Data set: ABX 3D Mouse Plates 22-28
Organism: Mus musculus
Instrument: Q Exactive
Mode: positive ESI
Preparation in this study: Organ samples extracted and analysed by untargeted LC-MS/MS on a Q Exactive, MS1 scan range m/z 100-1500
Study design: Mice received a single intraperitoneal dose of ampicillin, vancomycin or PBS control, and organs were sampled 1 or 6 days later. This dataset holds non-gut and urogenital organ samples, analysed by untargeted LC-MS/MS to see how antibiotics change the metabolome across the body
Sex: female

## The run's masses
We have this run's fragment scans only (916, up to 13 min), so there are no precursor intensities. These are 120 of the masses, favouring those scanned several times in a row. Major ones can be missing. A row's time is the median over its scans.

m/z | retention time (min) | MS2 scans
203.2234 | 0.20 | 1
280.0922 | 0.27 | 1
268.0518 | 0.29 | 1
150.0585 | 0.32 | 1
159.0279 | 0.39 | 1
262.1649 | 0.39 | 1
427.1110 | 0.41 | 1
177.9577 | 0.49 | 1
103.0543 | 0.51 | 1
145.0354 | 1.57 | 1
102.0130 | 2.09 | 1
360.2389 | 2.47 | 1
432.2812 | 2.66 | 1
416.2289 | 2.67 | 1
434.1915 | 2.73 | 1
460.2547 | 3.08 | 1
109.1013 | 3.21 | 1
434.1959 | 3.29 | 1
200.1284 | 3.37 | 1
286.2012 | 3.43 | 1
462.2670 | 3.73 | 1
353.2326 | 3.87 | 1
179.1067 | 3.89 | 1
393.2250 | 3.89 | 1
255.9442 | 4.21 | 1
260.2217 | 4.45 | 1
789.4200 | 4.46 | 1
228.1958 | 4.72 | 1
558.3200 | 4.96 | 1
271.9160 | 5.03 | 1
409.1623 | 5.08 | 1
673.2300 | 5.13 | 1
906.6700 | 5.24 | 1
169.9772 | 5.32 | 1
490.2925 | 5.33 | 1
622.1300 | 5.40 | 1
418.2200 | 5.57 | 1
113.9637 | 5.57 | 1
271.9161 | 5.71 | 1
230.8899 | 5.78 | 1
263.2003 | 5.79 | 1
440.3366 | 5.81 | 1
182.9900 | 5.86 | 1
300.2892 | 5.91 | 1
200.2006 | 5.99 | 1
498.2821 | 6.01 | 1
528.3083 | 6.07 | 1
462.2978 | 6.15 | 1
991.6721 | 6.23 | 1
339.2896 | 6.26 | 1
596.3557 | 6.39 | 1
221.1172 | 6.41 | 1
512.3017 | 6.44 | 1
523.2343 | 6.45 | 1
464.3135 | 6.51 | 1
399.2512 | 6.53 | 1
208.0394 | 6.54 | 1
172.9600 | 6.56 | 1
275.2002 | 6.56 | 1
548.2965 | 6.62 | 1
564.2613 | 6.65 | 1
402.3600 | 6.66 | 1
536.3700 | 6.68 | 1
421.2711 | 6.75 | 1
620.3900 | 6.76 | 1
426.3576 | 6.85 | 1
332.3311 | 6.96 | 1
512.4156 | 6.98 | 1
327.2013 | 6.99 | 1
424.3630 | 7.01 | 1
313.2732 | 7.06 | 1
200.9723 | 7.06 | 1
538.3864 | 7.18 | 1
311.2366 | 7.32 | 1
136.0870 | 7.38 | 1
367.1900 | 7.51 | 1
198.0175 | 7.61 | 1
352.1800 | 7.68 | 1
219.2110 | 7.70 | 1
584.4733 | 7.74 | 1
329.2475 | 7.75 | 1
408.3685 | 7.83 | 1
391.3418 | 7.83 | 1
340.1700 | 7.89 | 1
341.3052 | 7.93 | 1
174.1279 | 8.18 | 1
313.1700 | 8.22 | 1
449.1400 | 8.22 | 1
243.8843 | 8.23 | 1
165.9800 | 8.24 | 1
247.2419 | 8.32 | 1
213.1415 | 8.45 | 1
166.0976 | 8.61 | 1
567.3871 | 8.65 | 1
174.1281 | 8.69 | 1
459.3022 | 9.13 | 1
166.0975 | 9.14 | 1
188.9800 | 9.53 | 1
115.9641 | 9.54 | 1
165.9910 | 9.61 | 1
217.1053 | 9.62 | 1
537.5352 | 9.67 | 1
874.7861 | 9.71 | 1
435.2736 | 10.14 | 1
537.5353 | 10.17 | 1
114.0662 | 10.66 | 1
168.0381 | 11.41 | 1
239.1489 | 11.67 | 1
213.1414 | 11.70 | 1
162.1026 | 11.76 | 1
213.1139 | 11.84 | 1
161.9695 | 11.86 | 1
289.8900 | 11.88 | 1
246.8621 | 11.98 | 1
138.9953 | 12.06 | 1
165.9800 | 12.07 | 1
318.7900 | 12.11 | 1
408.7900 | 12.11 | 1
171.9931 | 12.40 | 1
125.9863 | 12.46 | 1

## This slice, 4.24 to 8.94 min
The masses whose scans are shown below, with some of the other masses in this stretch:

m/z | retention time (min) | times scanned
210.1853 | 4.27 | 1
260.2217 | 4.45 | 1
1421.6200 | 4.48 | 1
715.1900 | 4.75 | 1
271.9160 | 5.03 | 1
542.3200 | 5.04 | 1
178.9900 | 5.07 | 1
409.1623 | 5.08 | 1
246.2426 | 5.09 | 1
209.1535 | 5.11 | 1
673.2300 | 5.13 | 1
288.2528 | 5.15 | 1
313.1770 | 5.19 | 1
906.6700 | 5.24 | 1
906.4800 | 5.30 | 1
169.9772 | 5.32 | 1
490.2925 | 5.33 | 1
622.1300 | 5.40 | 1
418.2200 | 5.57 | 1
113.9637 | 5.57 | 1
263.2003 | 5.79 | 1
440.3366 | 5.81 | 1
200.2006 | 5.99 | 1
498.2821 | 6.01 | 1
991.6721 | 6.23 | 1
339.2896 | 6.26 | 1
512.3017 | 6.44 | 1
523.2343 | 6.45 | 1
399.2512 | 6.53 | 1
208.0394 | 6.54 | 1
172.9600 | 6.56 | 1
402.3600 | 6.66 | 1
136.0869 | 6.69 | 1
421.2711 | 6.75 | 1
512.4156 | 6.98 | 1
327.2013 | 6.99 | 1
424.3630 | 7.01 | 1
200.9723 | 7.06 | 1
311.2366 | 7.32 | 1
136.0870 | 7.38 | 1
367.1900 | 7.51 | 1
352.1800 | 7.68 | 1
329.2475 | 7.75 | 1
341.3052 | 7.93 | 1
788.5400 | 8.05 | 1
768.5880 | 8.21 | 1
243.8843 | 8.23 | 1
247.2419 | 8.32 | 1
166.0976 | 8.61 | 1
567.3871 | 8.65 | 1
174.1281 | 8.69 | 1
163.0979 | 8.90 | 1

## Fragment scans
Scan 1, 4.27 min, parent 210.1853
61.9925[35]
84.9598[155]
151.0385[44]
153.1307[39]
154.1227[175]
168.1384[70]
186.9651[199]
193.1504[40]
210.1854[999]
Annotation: Best ion formula, uncertain: C13H24NO+. A better scan would help confirm this.

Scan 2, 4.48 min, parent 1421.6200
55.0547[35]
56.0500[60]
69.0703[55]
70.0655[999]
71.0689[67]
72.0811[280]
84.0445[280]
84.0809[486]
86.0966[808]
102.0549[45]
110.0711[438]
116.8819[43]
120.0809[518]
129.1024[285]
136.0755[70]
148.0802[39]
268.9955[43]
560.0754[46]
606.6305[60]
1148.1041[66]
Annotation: Tentatively Edotreotide, CC(O)C(CO)NC(=O)C1CSSCC(NC(=O)C(Cc2ccccc2)NC(=O)CN2CCN(CC(=O)O)CCN(CC(=O)O)CCN(CC(=O)O)CC2)C(=O)NC(Cc2ccc(O)cc2)C(=O)NC(Cc2c[nH]c3ccccc23)C(=O)NC(CCCCN)C(=O)NC(C(C)O)C(=O)N1 or a related isomer (C65H92N14O18S2, [M+H]+). Estimated probability 0.52.
Peak formulas, by exact mass:
- m/z 56.0500 C3H6N+
- m/z 69.0703 C5H9+
- m/z 70.0655 C4H8N+
- m/z 72.0811 C4H10N+
- m/z 84.0445 C4H6NO+
- m/z 84.0809 C5H10N+
- m/z 86.0966 C5H12N+
- m/z 102.0549 C4H8NO2+
- m/z 110.0711 C5H8N3+
- m/z 120.0809 C8H10N+
- m/z 129.1024 C6H13N2O+
- m/z 136.0755 C8H10NO+

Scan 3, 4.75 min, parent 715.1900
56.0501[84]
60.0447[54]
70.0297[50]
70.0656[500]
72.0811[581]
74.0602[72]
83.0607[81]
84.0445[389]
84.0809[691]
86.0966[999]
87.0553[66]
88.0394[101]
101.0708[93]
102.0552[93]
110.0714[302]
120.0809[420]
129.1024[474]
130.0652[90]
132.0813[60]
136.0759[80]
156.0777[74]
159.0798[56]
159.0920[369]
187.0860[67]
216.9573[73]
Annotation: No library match. Formula: undetermined. Fragments with one fitting formula: 159.0920 C10H11N2+, 136.0759 C8H10NO+, 132.0813 C9H10N+, 130.0652 C9H8N+, 129.1024 C6H13N2O+, 120.0809 C8H10N+, 110.0714 C5H8N3+, 102.0552 C4H8NO2+, 101.0708 C4H9N2O+, 88.0394 C3H6NO2+, 87.0553 C3H7N2O+, 86.0966 C5H12N+, 84.0809 C5H10N+, 84.0445 C4H6NO+, 83.0607 C4H7N2+, 74.0602 C3H8NO+, 72.0811 C4H10N+, 70.0656 C4H8N+, 60.0447 C2H6NO+, 56.0501 C3H6N+. Possible markers: 159.0920 (tryptophan immonium), 120.0809 (phenylalanine immonium), 110.0714 (histidine immonium).

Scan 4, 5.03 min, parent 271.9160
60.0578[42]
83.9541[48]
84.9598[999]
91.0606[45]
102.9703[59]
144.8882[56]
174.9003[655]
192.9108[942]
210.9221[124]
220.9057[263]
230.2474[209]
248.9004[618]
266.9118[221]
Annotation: Reads as inorganic or metal-containing ion. Estimated probability 0.80.

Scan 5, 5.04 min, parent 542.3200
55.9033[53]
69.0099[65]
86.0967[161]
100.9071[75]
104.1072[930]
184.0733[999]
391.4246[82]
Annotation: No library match. Formula: undetermined. Fragments with one fitting formula: 104.1072 C5H14NO+, 86.0967 C5H12N+. Possible markers: 104.1072 (choline).

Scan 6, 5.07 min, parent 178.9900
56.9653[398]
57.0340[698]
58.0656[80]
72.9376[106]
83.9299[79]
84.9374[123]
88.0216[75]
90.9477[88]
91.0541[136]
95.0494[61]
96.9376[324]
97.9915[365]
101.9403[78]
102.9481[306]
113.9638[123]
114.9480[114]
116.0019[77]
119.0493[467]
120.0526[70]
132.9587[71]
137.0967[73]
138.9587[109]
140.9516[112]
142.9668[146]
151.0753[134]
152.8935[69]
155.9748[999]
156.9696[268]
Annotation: Reads as inorganic or metal-containing ion. Estimated probability 0.80.

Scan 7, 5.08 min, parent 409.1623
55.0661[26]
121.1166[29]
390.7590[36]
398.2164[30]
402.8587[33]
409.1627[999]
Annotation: Best ion formula, uncertain: C22H26NaO6+. A better scan would help confirm this.

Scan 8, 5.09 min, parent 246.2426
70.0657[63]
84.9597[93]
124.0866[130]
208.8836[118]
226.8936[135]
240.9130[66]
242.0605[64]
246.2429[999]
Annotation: Best ion formula, uncertain: C14H32NO2+.

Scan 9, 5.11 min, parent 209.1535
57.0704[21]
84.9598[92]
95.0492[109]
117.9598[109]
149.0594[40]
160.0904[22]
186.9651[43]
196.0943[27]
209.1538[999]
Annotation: Ion formula C13H21O2+; adduct and structure open. A better scan would help confirm this.

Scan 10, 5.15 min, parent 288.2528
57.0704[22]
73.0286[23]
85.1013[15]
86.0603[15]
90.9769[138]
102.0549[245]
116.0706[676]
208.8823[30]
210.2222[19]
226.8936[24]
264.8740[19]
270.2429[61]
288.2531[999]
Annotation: [M+H]+ of C16H33NO3; probably 2-(dodecylamino)-3-hydroxybutanoic acid, CCCCCCCCCCCCNC(C(=O)O)C(C)O or a near isomer. Estimated probability 0.80.
Possible structures for C16H33NO3 [M+H]+ (probability):
- 2-(dodecylamino)-3-hydroxybutanoic acid, CCCCCCCCCCCCNC(C(=O)O)C(C)O: 0.35
- 3-[2-hydroxydodecyl(methyl)amino]propanoic acid, CCCCCCCCCCC(O)CN(C)CCC(=O)O: 0.06
- none of these: 0.59
Peak formulas, by exact mass:
- m/z 102.0549 C4H8NO2+
- m/z 116.0706 C5H10NO2+
- m/z 270.2429 C16H32NO2+ (loss of H2O)
- m/z 288.2531 precursor

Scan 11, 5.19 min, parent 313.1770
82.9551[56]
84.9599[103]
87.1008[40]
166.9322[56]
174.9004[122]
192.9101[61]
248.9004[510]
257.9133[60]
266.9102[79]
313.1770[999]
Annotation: Ion formula C18H26NaO3+; adduct and structure open. Another ion of the same compound would help confirm this.

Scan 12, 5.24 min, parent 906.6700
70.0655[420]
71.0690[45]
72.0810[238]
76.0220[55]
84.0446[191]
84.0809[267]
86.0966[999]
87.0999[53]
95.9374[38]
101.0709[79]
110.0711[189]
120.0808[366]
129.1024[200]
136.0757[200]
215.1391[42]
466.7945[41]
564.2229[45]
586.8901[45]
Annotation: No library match. Formula: undetermined. Fragments with one fitting formula: 136.0757 C8H10NO+, 129.1024 C6H13N2O+, 120.0808 C8H10N+, 110.0711 C5H8N3+, 101.0709 C4H9N2O+, 86.0966 C5H12N+, 84.0809 C5H10N+, 84.0446 C4H6NO+, 72.0810 C4H10N+, 70.0655 C4H8N+. Possible markers: 136.0757 (tyrosine immonium), 120.0808 (phenylalanine immonium), 110.0711 (histidine immonium).

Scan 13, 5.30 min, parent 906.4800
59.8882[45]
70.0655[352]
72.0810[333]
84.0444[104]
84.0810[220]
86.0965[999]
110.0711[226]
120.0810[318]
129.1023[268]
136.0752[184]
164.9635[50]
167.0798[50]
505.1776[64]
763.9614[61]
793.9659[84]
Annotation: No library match. Formula: undetermined. Fragments with one fitting formula: 129.1023 C6H13N2O+, 120.0810 C8H10N+, 110.0711 C5H8N3+, 86.0965 C5H12N+, 84.0810 C5H10N+, 84.0444 C4H6NO+, 72.0810 C4H10N+, 70.0655 C4H8N+. Possible markers: 120.0810 (phenylalanine immonium), 110.0711 (histidine immonium), 86.0965 (leucine or isoleucine immonium).

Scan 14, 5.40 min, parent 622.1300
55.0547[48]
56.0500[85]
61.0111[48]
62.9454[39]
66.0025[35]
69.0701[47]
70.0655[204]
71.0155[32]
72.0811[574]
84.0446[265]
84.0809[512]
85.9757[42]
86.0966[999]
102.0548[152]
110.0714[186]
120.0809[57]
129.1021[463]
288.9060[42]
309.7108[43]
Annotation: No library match. Formula: undetermined. Fragments with one fitting formula: 120.0809 C8H10N+, 110.0714 C5H8N3+, 102.0548 C4H8NO2+, 86.0966 C5H12N+, 84.0809 C5H10N+, 84.0446 C4H6NO+, 72.0811 C4H10N+, 70.0655 C4H8N+, 56.0500 C3H6N+. Possible markers: 110.0714 (histidine immonium), 86.0966 (leucine or isoleucine immonium), 84.0809 (lysine or pipecolate immonium).

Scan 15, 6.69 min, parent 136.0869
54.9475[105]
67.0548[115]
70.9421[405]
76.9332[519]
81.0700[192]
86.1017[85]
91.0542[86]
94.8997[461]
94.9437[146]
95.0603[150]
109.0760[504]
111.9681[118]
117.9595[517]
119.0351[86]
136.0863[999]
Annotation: Ion formula C7H10N3+; adduct and structure open.

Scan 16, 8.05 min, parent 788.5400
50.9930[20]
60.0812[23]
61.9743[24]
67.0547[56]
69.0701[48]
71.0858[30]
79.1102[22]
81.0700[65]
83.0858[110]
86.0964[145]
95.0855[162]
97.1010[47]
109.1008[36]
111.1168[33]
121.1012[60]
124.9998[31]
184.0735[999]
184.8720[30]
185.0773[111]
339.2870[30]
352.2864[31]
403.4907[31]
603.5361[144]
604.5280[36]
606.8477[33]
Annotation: Likely the lipid PS 36:2 (C42H78NO10P, [M+H]+). Estimated probability 0.82.
Peak formulas, by exact mass:
- m/z 67.0547 C5H7+
- m/z 69.0701 C5H9+
- m/z 81.0700 C6H9+
- m/z 83.0858 C6H11+
- m/z 86.0964 C5H12N+
- m/z 95.0855 C7H11+
- m/z 97.1010 C7H13+
- m/z 121.1012 C9H13+
- m/z 184.0735 C5H15NO4P+
- m/z 603.5361 C39H71O4+

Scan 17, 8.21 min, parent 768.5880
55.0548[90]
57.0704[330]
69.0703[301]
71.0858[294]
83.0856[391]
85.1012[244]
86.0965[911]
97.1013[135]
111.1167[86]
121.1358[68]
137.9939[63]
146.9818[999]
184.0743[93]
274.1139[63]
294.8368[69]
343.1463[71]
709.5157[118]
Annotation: Best ion formula, uncertain: C42H84NNaO7P+. Estimated probability 0.85. Likely class: Glycerophospholipids.
Peak formulas, by exact mass:
- m/z 55.0548 C4H7+
- m/z 57.0704 C4H9+
- m/z 69.0703 C5H9+
- m/z 71.0858 C5H11+
- m/z 83.0856 C6H11+
- m/z 85.1012 C6H13+
- m/z 86.0965 C5H12N+
- m/z 97.1013 C7H13+
- m/z 111.1167 C8H15+
- m/z 146.9818 C2H5NaO4P+
- m/z 709.5157 C39H75NaO7P+ (loss of C3H9N)

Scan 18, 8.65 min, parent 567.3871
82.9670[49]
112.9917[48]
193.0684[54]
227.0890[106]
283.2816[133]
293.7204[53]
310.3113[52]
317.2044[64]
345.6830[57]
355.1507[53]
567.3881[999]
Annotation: Best ion formula, uncertain: C30H56NaO8+. A better scan would help confirm this.

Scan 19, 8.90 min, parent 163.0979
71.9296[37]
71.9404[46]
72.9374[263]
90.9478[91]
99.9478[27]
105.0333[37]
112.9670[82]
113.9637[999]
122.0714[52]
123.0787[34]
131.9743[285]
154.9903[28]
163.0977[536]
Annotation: Best ion formula, uncertain: C8H11N4+. The call may need more than this one scan. Some main peaks are unassigned, so the spectrum may be mixed.

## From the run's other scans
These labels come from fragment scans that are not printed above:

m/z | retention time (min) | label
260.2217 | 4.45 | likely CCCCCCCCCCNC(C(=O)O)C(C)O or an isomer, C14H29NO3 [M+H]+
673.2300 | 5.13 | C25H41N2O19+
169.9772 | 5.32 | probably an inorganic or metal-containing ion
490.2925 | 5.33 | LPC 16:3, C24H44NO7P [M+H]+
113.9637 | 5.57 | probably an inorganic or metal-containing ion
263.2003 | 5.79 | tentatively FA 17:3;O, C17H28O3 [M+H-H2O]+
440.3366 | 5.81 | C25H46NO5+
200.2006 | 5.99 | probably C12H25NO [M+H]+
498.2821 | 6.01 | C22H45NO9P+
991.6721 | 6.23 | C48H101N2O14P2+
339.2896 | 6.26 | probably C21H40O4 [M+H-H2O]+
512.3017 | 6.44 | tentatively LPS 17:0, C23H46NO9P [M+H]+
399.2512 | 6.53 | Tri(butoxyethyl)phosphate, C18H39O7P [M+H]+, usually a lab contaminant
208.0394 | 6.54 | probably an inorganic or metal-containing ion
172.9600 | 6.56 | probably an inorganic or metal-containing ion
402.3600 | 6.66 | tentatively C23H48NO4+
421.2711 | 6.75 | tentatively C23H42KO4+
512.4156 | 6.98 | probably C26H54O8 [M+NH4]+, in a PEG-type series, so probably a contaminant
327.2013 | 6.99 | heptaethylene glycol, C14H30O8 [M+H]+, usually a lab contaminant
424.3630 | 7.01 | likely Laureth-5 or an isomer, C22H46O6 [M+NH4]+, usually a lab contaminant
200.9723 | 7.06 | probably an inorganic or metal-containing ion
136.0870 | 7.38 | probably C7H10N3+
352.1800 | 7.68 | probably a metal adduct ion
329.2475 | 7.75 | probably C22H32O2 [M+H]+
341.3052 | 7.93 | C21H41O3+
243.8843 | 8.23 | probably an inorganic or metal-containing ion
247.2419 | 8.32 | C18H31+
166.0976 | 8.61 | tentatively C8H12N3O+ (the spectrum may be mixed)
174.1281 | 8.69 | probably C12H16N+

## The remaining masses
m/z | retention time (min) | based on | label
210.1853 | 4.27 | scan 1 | tentatively C13H24NO+
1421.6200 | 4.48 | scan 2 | tentatively Edotreotide or an isomer, C65H92N14O18S2 [M+H]+
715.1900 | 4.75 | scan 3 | unknown
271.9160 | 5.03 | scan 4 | probably an inorganic or metal-containing ion
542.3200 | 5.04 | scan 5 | unknown
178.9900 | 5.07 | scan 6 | probably an inorganic or metal-containing ion
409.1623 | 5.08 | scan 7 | tentatively C22H26NaO6+
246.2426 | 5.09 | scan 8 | tentatively C14H32NO2+
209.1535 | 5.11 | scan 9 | probably C13H21O2+
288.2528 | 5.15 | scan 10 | likely 2-(dodecylamino)-3-hydroxybutanoic acid or an isomer, C16H33NO3 [M+H]+
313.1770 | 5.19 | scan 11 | probably C18H26NaO3+
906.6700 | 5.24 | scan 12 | unknown
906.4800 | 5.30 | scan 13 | unknown
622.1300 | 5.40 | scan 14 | unknown
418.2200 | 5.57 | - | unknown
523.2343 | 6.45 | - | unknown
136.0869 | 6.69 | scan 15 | probably C7H10N3+
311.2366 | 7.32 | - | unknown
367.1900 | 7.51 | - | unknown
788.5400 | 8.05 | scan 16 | likely PS 36:2, C42H78NO10P [M+H]+
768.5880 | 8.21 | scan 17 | tentatively C42H84NNaO7P+
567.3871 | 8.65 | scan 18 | tentatively C30H56NaO8+
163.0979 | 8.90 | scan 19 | tentatively C8H11N4+ (the spectrum may be mixed)